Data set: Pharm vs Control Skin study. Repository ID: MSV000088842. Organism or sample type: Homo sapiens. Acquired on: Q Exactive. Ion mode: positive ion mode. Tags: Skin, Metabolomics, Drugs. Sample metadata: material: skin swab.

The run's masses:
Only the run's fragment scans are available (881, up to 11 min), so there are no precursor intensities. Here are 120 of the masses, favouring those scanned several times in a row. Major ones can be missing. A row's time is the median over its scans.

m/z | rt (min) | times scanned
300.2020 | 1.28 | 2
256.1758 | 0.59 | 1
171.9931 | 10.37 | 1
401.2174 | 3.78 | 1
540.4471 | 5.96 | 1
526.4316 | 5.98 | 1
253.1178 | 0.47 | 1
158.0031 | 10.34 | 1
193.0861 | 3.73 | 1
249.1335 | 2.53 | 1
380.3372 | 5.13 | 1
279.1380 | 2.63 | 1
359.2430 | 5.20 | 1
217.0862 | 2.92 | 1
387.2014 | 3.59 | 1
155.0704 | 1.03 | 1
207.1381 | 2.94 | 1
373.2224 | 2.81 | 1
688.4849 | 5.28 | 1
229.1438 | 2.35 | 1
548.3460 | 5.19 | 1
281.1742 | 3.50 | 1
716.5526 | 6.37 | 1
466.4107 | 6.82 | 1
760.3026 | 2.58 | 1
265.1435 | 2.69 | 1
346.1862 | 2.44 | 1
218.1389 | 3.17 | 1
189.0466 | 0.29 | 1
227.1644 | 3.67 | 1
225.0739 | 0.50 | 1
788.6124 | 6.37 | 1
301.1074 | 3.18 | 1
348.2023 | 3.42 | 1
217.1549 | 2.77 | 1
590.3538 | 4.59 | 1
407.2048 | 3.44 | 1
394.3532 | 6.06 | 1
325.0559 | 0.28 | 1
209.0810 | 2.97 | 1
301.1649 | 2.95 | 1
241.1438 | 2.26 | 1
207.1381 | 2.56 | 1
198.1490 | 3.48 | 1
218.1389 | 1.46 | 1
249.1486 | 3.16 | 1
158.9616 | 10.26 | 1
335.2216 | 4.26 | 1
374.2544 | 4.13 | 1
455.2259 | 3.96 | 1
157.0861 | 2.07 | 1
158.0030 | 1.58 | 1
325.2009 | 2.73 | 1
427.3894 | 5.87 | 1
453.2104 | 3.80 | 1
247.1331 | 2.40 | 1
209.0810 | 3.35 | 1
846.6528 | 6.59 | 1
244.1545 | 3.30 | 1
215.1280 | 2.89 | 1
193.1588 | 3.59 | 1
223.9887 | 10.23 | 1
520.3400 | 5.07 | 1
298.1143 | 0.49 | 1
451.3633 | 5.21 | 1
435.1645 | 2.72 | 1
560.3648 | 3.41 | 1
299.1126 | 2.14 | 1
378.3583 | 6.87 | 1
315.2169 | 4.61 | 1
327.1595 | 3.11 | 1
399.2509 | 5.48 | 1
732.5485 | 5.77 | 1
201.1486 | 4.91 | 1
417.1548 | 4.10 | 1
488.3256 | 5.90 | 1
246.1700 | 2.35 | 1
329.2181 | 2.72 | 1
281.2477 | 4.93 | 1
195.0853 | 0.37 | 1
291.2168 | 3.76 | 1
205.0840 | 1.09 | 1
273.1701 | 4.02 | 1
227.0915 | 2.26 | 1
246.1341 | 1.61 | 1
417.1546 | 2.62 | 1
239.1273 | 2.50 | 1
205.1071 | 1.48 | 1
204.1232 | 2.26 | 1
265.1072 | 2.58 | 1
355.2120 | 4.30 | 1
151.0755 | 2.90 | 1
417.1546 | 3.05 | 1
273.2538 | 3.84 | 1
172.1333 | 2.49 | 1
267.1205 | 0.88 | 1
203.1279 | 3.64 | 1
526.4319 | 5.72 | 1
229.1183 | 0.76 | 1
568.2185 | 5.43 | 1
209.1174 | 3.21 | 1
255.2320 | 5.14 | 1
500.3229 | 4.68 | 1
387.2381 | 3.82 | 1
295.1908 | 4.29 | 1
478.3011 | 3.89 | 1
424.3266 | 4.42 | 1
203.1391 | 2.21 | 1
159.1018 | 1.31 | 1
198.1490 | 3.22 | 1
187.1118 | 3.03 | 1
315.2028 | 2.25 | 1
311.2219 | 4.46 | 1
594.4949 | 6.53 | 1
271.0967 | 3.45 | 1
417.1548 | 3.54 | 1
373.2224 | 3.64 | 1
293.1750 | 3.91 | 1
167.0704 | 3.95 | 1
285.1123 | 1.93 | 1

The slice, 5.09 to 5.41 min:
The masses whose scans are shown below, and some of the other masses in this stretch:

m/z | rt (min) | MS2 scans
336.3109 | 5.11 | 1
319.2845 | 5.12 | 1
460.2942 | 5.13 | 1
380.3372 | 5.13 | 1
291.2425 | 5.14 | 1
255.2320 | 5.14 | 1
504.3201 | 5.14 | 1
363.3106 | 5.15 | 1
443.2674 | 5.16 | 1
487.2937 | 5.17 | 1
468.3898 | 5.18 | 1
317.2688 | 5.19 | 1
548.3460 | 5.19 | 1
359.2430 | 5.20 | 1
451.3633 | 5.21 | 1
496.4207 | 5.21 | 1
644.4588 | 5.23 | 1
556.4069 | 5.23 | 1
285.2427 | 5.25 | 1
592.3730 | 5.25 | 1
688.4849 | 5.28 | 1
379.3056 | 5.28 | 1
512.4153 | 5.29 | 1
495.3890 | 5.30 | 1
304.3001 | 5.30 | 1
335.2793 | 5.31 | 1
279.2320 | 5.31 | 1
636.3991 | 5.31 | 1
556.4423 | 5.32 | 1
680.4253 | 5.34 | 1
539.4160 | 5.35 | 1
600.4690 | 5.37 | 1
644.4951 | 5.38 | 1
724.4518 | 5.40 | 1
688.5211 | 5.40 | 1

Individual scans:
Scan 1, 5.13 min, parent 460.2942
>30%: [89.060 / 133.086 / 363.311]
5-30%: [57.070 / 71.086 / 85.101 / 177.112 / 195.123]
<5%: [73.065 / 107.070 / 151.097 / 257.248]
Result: Likely CCCCCCCCCCCCOCCOCCOCCOCCOS(=O)(=O)O or a close isomer (C20H42O8S, [M+NH4]+). Likely class: Organic sulfuric acids and derivatives.
Peak formulas, by exact mass: 363.311: C20H43O5+ | 195.123: C8H19O5+ | 177.112: C8H17O4+ | 151.097: C6H15O4+ | 133.086: C6H13O3+ | 107.070: C4H11O3+ | 89.060: C4H9O2+ | 85.101: C6H13+ | 71.086: C5H11+ | 57.070: C4H9+

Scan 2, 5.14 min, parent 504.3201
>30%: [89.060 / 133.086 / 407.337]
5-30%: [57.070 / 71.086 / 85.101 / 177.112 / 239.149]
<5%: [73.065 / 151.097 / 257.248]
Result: Likely C12-alkyl-5-ethoxy-sulfate, CCCCCCCCCCCCOCCOCCOCCOCCOCCOS(=O)(=O)O or a close isomer (C22H46O9S, [M+NH4]+). Likely class: Organic sulfuric acids and derivatives.
Peak formulas, by exact mass: 407.337: C22H47O6+ | 257.248: C16H33O2+ | 239.149: C10H23O6+ | 177.112: C8H17O4+ | 133.086: C6H13O3+ | 89.060: C4H9O2+ | 85.101: C6H13+ | 73.065: C4H9O+ | 71.086: C5H11+ | 57.070: C4H9+

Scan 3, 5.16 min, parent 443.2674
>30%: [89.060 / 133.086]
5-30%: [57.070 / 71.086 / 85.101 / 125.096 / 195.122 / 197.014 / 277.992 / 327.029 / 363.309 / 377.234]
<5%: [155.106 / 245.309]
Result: Comes out with scan 1, and the two masses fit one molecule, C20H42O8S, as [M+NH4]+ there and [M+H]+ here. So this ion is probably C20H43O8S+.
Peak formulas, by exact mass: 195.122: C8H19O5+ | 155.106: C9H15O2+ | 133.086: C6H13O3+ | 125.096: C8H13O+ | 89.060: C4H9O2+ | 85.101: C6H13+ | 71.086: C5H11+ | 57.070: C4H9+
Ranked candidates for C20H42O8S [M+H]+: CCCCCCCCCCCCOCCOCCOCCOCCOS(=O)(=O)O, p=0.52 | something else, p=0.48

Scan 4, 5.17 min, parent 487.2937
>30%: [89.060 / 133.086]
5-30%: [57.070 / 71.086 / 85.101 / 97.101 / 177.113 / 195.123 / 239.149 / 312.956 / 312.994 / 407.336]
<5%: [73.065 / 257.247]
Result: Comes out with scan 2, and the two masses fit one molecule, C22H46O9S, as [M+NH4]+ there and [M+H]+ here. [M+H]+ of C22H46O9S; a weak lead is C12-alkyl-5-ethoxy-sulfate, CCCCCCCCCCCCOCCOCCOCCOCCOCCOS(=O)(=O)O or something close to it. Likely class: Organic sulfuric acids and derivatives.
Peak formulas, by exact mass: 407.336: C22H47O6+ | 257.247: C16H33O2+ | 239.149: C10H23O6+ | 195.123: C8H19O5+ | 177.113: C8H17O4+ | 133.086: C6H13O3+ | 97.101: C7H13+ | 89.060: C4H9O2+ | 85.101: C6H13+ | 73.065: C4H9O+ | 71.086: C5H11+ | 57.070: C4H9+

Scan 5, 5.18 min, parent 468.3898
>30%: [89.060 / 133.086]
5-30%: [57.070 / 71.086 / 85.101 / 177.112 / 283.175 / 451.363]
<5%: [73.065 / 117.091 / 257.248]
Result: [M+NH4]+ of C24H50O7; a weak lead is Hexaethylene glycol monododecyl ether, CCCCCCCCCCCCOCCOCCOCCOCCOCCOCCO or something close to it.
Peak formulas, by exact mass: 451.363: C24H51O7+ | 283.175: C12H27O7+ | 85.101: C6H13+ | 73.065: C4H9O+ | 71.086: C5H11+ | 57.070: C4H9+

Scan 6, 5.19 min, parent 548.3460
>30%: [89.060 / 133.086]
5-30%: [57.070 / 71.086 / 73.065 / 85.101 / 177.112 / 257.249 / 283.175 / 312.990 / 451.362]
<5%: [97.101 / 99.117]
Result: [M+NH4]+ of C24H50O10S; a weak lead is CCCCCCCCCCCCOCCOCCOCCOCCOCCOCCOS(=O)(=O)O or something close to it.
Peak formulas, by exact mass: 451.362: C24H51O7+ | 283.175: C12H27O7+ | 257.249: C16H33O2+ | 177.112: C8H17O4+ | 133.086: C6H13O3+ | 97.101: C7H13+ | 89.060: C4H9O2+ | 85.101: C6H13+ | 73.065: C4H9O+ | 71.086: C5H11+ | 57.070: C4H9+

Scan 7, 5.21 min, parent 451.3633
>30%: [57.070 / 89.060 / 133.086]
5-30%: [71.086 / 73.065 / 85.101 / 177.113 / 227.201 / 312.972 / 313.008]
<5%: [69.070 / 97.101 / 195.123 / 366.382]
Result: Appears at about the same time as scan 5, and together they fit one molecule, C24H50O7, as [M+NH4]+ there and [M+H]+ here. [M+H]+ of C24H50O7; a weak lead is Hexaethylene glycol monododecyl ether, CCCCCCCCCCCCOCCOCCOCCOCCOCCOCCO or something close to it. Likely class: Organooxygen compounds.
Peak formulas, by exact mass: 227.201: C14H27O2+ | 85.101: C6H13+ | 73.065: C4H9O+ | 71.086: C5H11+ | 57.070: C4H9+

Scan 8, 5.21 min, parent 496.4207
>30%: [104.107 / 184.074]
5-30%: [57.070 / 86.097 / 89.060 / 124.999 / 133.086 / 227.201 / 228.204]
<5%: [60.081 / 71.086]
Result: Small ions: 133.086 C6H13O3+, 104.107 C5H14NO+, 89.060 C4H9O2+, 86.097 C5H12N+, 57.070 C4H9+. Often a marker: 104.107 (choline); isomers are possible.

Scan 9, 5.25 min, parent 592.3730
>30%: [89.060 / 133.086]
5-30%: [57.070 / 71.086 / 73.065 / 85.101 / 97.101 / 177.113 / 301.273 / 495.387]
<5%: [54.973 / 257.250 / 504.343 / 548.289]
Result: [M+NH4]+ of C26H54O11S; a weak lead is CCCCCCCCCCCCOCCOCCOCCOCCOCCOCCOCCOS(=O)(=O)O or something close to it. Likely class: Organic sulfuric acids and derivatives.
Peak formulas, by exact mass: 177.113: C8H17O4+ | 133.086: C6H13O3+ | 97.101: C7H13+ | 89.060: C4H9O2+ | 85.101: C6H13+ | 73.065: C4H9O+ | 71.086: C5H11+ | 57.070: C4H9+

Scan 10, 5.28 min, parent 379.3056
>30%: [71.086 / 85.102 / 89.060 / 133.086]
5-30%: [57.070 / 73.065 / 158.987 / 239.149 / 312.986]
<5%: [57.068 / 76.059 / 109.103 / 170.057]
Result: [M+H]+ of C20H42O6; a weak lead is 2-[2-[2-[2-(2-decoxyethoxy)ethoxy]ethoxy]ethoxy]ethanol, CCCCCCCCCCOCCOCCOCCOCCOCCO or something close to it. Likely class: Organooxygen compounds.
Peak formulas, by exact mass: 239.149: C10H23O6+ | 133.086: C6H13O3+ | 89.060: C4H9O2+ | 85.102: C6H13+ | 73.065: C4H9O+ | 71.086: C5H11+ | 57.070: C4H9+

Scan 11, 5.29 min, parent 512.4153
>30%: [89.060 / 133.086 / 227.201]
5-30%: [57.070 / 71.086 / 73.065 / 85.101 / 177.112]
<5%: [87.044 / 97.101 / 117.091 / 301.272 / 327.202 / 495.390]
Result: [M+NH4]+ of C26H54O8; a weak lead is Dodecylheptaglycol, CCCCCCCCCCCCOCCOCCOCCOCCOCCOCCOCCO or something close to it. Likely class: Organooxygen compounds.
Peak formulas, by exact mass: 327.202: C14H31O8+ | 227.201: C14H27O2+ | 177.112: C8H17O4+ | 133.086: C6H13O3+ | 117.091: C6H13O2+ | 89.060: C4H9O2+ | 85.101: C6H13+ | 73.065: C4H9O+ | 71.086: C5H11+ | 57.070: C4H9+

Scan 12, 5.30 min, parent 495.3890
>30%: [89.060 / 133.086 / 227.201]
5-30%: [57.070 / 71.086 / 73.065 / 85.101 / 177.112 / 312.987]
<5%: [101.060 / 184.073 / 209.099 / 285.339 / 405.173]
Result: Appears at about the same time as scan 11, and the two masses fit one molecule, C26H54O8, as [M+NH4]+ there and [M+H]+ here. The ion is then C26H55O8+.
Peak formulas, by exact mass: 227.201: C14H27O2+ | 177.112: C8H17O4+ | 133.086: C6H13O3+ | 101.060: C5H9O2+ | 89.060: C4H9O2+ | 85.101: C6H13+ | 73.065: C4H9O+ | 71.086: C5H11+ | 57.070: C4H9+

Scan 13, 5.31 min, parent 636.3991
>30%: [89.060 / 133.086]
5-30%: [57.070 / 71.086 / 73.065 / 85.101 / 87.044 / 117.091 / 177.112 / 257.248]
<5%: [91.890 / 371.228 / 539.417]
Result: C28H62NO12S+; most likely C28H58O12S as [M+NH4]+. No structure assigned. Likely class: Organic sulfuric acids and derivatives.
Peak formulas, by exact mass: 371.228: C16H35O9+ | 257.248: C16H33O2+ | 177.112: C8H17O4+ | 133.086: C6H13O3+ | 117.091: C6H13O2+ | 89.060: C4H9O2+ | 87.044: C4H7O2+ | 85.101: C6H13+ | 73.065: C4H9O+ | 71.086: C5H11+ | 57.070: C4H9+
Ranked candidates for C28H58O12S [M+NH4]+: CCCCCCCCCCCCOCCOCCOCCOCCOCCOCCOCCOCCOS(=O)(=O)O, p=0.50 | something else, p=0.50

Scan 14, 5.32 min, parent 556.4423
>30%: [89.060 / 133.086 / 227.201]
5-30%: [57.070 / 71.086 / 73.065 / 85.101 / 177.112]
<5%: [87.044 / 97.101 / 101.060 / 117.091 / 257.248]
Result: Likely Octaethylene glycol monododecyl ether, CCCCCCCCCCCCOCCOCCOCCOCCOCCOCCOCCOCCO or a close isomer (C28H58O9, [M+NH4]+).
Peak formulas, by exact mass: 227.201: C14H27O2+ | 177.112: C8H17O4+ | 133.086: C6H13O3+ | 117.091: C6H13O2+ | 89.060: C4H9O2+ | 87.044: C4H7O2+ | 85.101: C6H13+ | 73.065: C4H9O+ | 71.086: C5H11+ | 57.070: C4H9+

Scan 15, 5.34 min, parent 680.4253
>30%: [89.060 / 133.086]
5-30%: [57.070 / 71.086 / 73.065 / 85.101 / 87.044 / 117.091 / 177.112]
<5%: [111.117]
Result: [M+NH4]+ of C30H62O13S; a weak lead is CCCCCCCCCCCCOCCOCCOCCOCCOCCOCCOCCOCCOCCOS(=O)(=O)O or something close to it.
Peak formulas, by exact mass: 177.112: C8H17O4+ | 133.086: C6H13O3+ | 117.091: C6H13O2+ | 89.060: C4H9O2+ | 87.044: C4H7O2+ | 85.101: C6H13+ | 73.065: C4H9O+ | 71.086: C5H11+ | 57.070: C4H9+

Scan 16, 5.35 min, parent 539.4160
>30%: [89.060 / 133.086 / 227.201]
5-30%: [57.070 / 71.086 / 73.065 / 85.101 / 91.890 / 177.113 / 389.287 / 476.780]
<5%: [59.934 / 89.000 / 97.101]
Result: Appears at about the same time as scan 14, and together they fit one molecule, C28H58O9, as [M+NH4]+ there and [M+H]+ here. [M+H]+ of C28H58O9; a weak lead is Octaethylene glycol monododecyl ether, CCCCCCCCCCCCOCCOCCOCCOCCOCCOCCOCCOCCO or something close to it. Likely class: Organooxygen compounds.
Peak formulas, by exact mass: 227.201: C14H27O2+ | 177.113: C8H17O4+ | 133.086: C6H13O3+ | 97.101: C7H13+ | 89.060: C4H9O2+ | 85.101: C6H13+ | 73.065: C4H9O+ | 71.086: C5H11+ | 57.070: C4H9+

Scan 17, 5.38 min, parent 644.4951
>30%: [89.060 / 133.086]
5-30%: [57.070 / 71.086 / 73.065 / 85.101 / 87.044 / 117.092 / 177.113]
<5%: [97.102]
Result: [M+NH4]+ of C32H66O11; a weak lead is CCCCCCCCCCCCOCCOCCOCCOCCOCCOCCOCCOCCOCCOCCO or something close to it. Likely class: Organooxygen compounds.
Peak formulas, by exact mass: 177.113: C8H17O4+ | 133.086: C6H13O3+ | 117.092: C6H13O2+ | 89.060: C4H9O2+ | 87.044: C4H7O2+ | 85.101: C6H13+ | 73.065: C4H9O+ | 71.086: C5H11+ | 57.070: C4H9+

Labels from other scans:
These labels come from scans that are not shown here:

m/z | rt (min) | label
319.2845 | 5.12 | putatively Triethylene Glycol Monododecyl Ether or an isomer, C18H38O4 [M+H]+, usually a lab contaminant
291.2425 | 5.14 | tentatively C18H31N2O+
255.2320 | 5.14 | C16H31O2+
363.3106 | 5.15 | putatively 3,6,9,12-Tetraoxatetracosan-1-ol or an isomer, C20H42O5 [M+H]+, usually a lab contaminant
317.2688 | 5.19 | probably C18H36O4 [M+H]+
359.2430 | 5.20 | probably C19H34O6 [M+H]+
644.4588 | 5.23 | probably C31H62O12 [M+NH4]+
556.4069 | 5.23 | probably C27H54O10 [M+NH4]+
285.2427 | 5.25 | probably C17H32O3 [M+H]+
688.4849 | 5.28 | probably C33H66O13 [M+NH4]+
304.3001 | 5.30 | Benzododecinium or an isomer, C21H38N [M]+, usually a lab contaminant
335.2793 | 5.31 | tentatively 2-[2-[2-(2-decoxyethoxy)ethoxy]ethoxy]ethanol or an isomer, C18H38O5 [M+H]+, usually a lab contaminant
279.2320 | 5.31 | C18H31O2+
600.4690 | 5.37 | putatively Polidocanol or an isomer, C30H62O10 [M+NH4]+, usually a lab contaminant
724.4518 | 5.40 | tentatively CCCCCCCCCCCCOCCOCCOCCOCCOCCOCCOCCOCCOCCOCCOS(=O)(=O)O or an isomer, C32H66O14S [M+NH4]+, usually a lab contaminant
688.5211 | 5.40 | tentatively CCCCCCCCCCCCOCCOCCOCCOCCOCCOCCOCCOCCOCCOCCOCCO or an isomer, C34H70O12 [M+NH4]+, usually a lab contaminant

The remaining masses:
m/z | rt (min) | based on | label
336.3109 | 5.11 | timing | probably [M+NH4]+ of the molecule that gives 319.2845 (putatively Triethylene Glycol Monododecyl Ether or an isomer), usually a lab contaminant
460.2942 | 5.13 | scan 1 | likely CCCCCCCCCCCCOCCOCCOCCOCCOS(=O)(=O)O or an isomer, C20H42O8S [M+NH4]+, usually a lab contaminant
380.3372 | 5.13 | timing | probably [M+NH4]+ of the molecule that gives 363.3106 (putatively 3,6,9,12-Tetraoxatetracosan-1-ol or an isomer), usually a lab contaminant
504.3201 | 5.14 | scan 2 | likely C12-alkyl-5-ethoxy-sulfate or an isomer, C22H46O9S [M+NH4]+, usually a lab contaminant
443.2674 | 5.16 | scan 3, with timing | probably [M+H]+ of the molecule that gives 460.2942 (likely CCCCCCCCCCCCOCCOCCOCCOCCOS(=O)(=O)O or an isomer), usually a lab contaminant
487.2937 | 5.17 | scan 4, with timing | probably [M+H]+ of the molecule that gives 504.3201 (likely C12-alkyl-5-ethoxy-sulfate or an isomer), usually a lab contaminant
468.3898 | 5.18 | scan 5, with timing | probably [M+NH4]+ of the molecule that gives 451.3633 (tentatively Hexaethylene glycol monododecyl ether or an isomer), usually a lab contaminant
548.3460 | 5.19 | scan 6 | tentatively CCCCCCCCCCCCOCCOCCOCCOCCOCCOCCOS(=O)(=O)O or an isomer, C24H50O10S [M+NH4]+, usually a lab contaminant
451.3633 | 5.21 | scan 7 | tentatively Hexaethylene glycol monododecyl ether or an isomer, C24H50O7 [M+H]+, usually a lab contaminant
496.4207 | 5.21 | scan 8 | no label
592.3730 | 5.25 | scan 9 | tentatively CCCCCCCCCCCCOCCOCCOCCOCCOCCOCCOCCOS(=O)(=O)O or an isomer, C26H54O11S [M+NH4]+, usually a lab contaminant
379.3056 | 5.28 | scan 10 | tentatively 2-[2-[2-[2-(2-decoxyethoxy)ethoxy]ethoxy]ethoxy]ethanol or an isomer, C20H42O6 [M+H]+, usually a lab contaminant
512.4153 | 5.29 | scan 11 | tentatively Dodecylheptaglycol or an isomer, C26H54O8 [M+NH4]+, usually a lab contaminant
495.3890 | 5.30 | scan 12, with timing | probably [M+H]+ of the molecule that gives 512.4153 (tentatively Dodecylheptaglycol or an isomer), usually a lab contaminant
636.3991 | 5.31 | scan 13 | probably C28H58O12S [M+NH4]+, in a PEG-type series, so probably a contaminant
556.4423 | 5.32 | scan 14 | likely Octaethylene glycol monododecyl ether or an isomer, C28H58O9 [M+NH4]+, usually a lab contaminant
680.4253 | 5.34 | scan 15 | tentatively CCCCCCCCCCCCOCCOCCOCCOCCOCCOCCOCCOCCOCCOS(=O)(=O)O or an isomer, C30H62O13S [M+NH4]+, usually a lab contaminant
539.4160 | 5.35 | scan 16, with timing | probably [M+H]+ of the molecule that gives 556.4423 (likely Octaethylene glycol monododecyl ether or an isomer), usually a lab contaminant
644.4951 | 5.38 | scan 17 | tentatively CCCCCCCCCCCCOCCOCCOCCOCCOCCOCCOCCOCCOCCOCCO or an isomer, C32H66O11 [M+NH4]+, usually a lab contaminant

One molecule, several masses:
- At 5.12 min, 2 masses probably come from one molecule, putatively Triethylene Glycol Monododecyl Ether or an isomer (C18H38O4), usually a lab contaminant: 319.2845 [M+H]+ and 336.3109 [M+NH4]+.
- At 5.13 min, 2 masses probably come from one molecule, likely CCCCCCCCCCCCOCCOCCOCCOCCOS(=O)(=O)O or an isomer (C20H42O8S), usually a lab contaminant: 460.2942 [M+NH4]+ and 443.2674 [M+H]+.
- At 5.14 min, 2 masses probably come from one molecule, likely C12-alkyl-5-ethoxy-sulfate or an isomer (C22H46O9S), usually a lab contaminant: 504.3201 [M+NH4]+ and 487.2937 [M+H]+.
- At 5.15 min, 2 masses probably come from one molecule, putatively 3,6,9,12-Tetraoxatetracosan-1-ol or an isomer (C20H42O5), usually a lab contaminant: 363.3106 [M+H]+ and 380.3372 [M+NH4]+.
- At 5.21 min, 2 masses probably come from one molecule, tentatively Hexaethylene glycol monododecyl ether or an isomer (C24H50O7), usually a lab contaminant: 451.3633 [M+H]+ and 468.3898 [M+NH4]+.
- At 5.29 min, 2 masses probably come from one molecule, tentatively Dodecylheptaglycol or an isomer (C26H54O8), usually a lab contaminant: 512.4153 [M+NH4]+ and 495.3890 [M+H]+.
- At 5.32 min, 2 masses probably come from one molecule, likely Octaethylene glycol monododecyl ether or an isomer (C28H58O9), usually a lab contaminant: 556.4423 [M+NH4]+ and 539.4160 [M+H]+.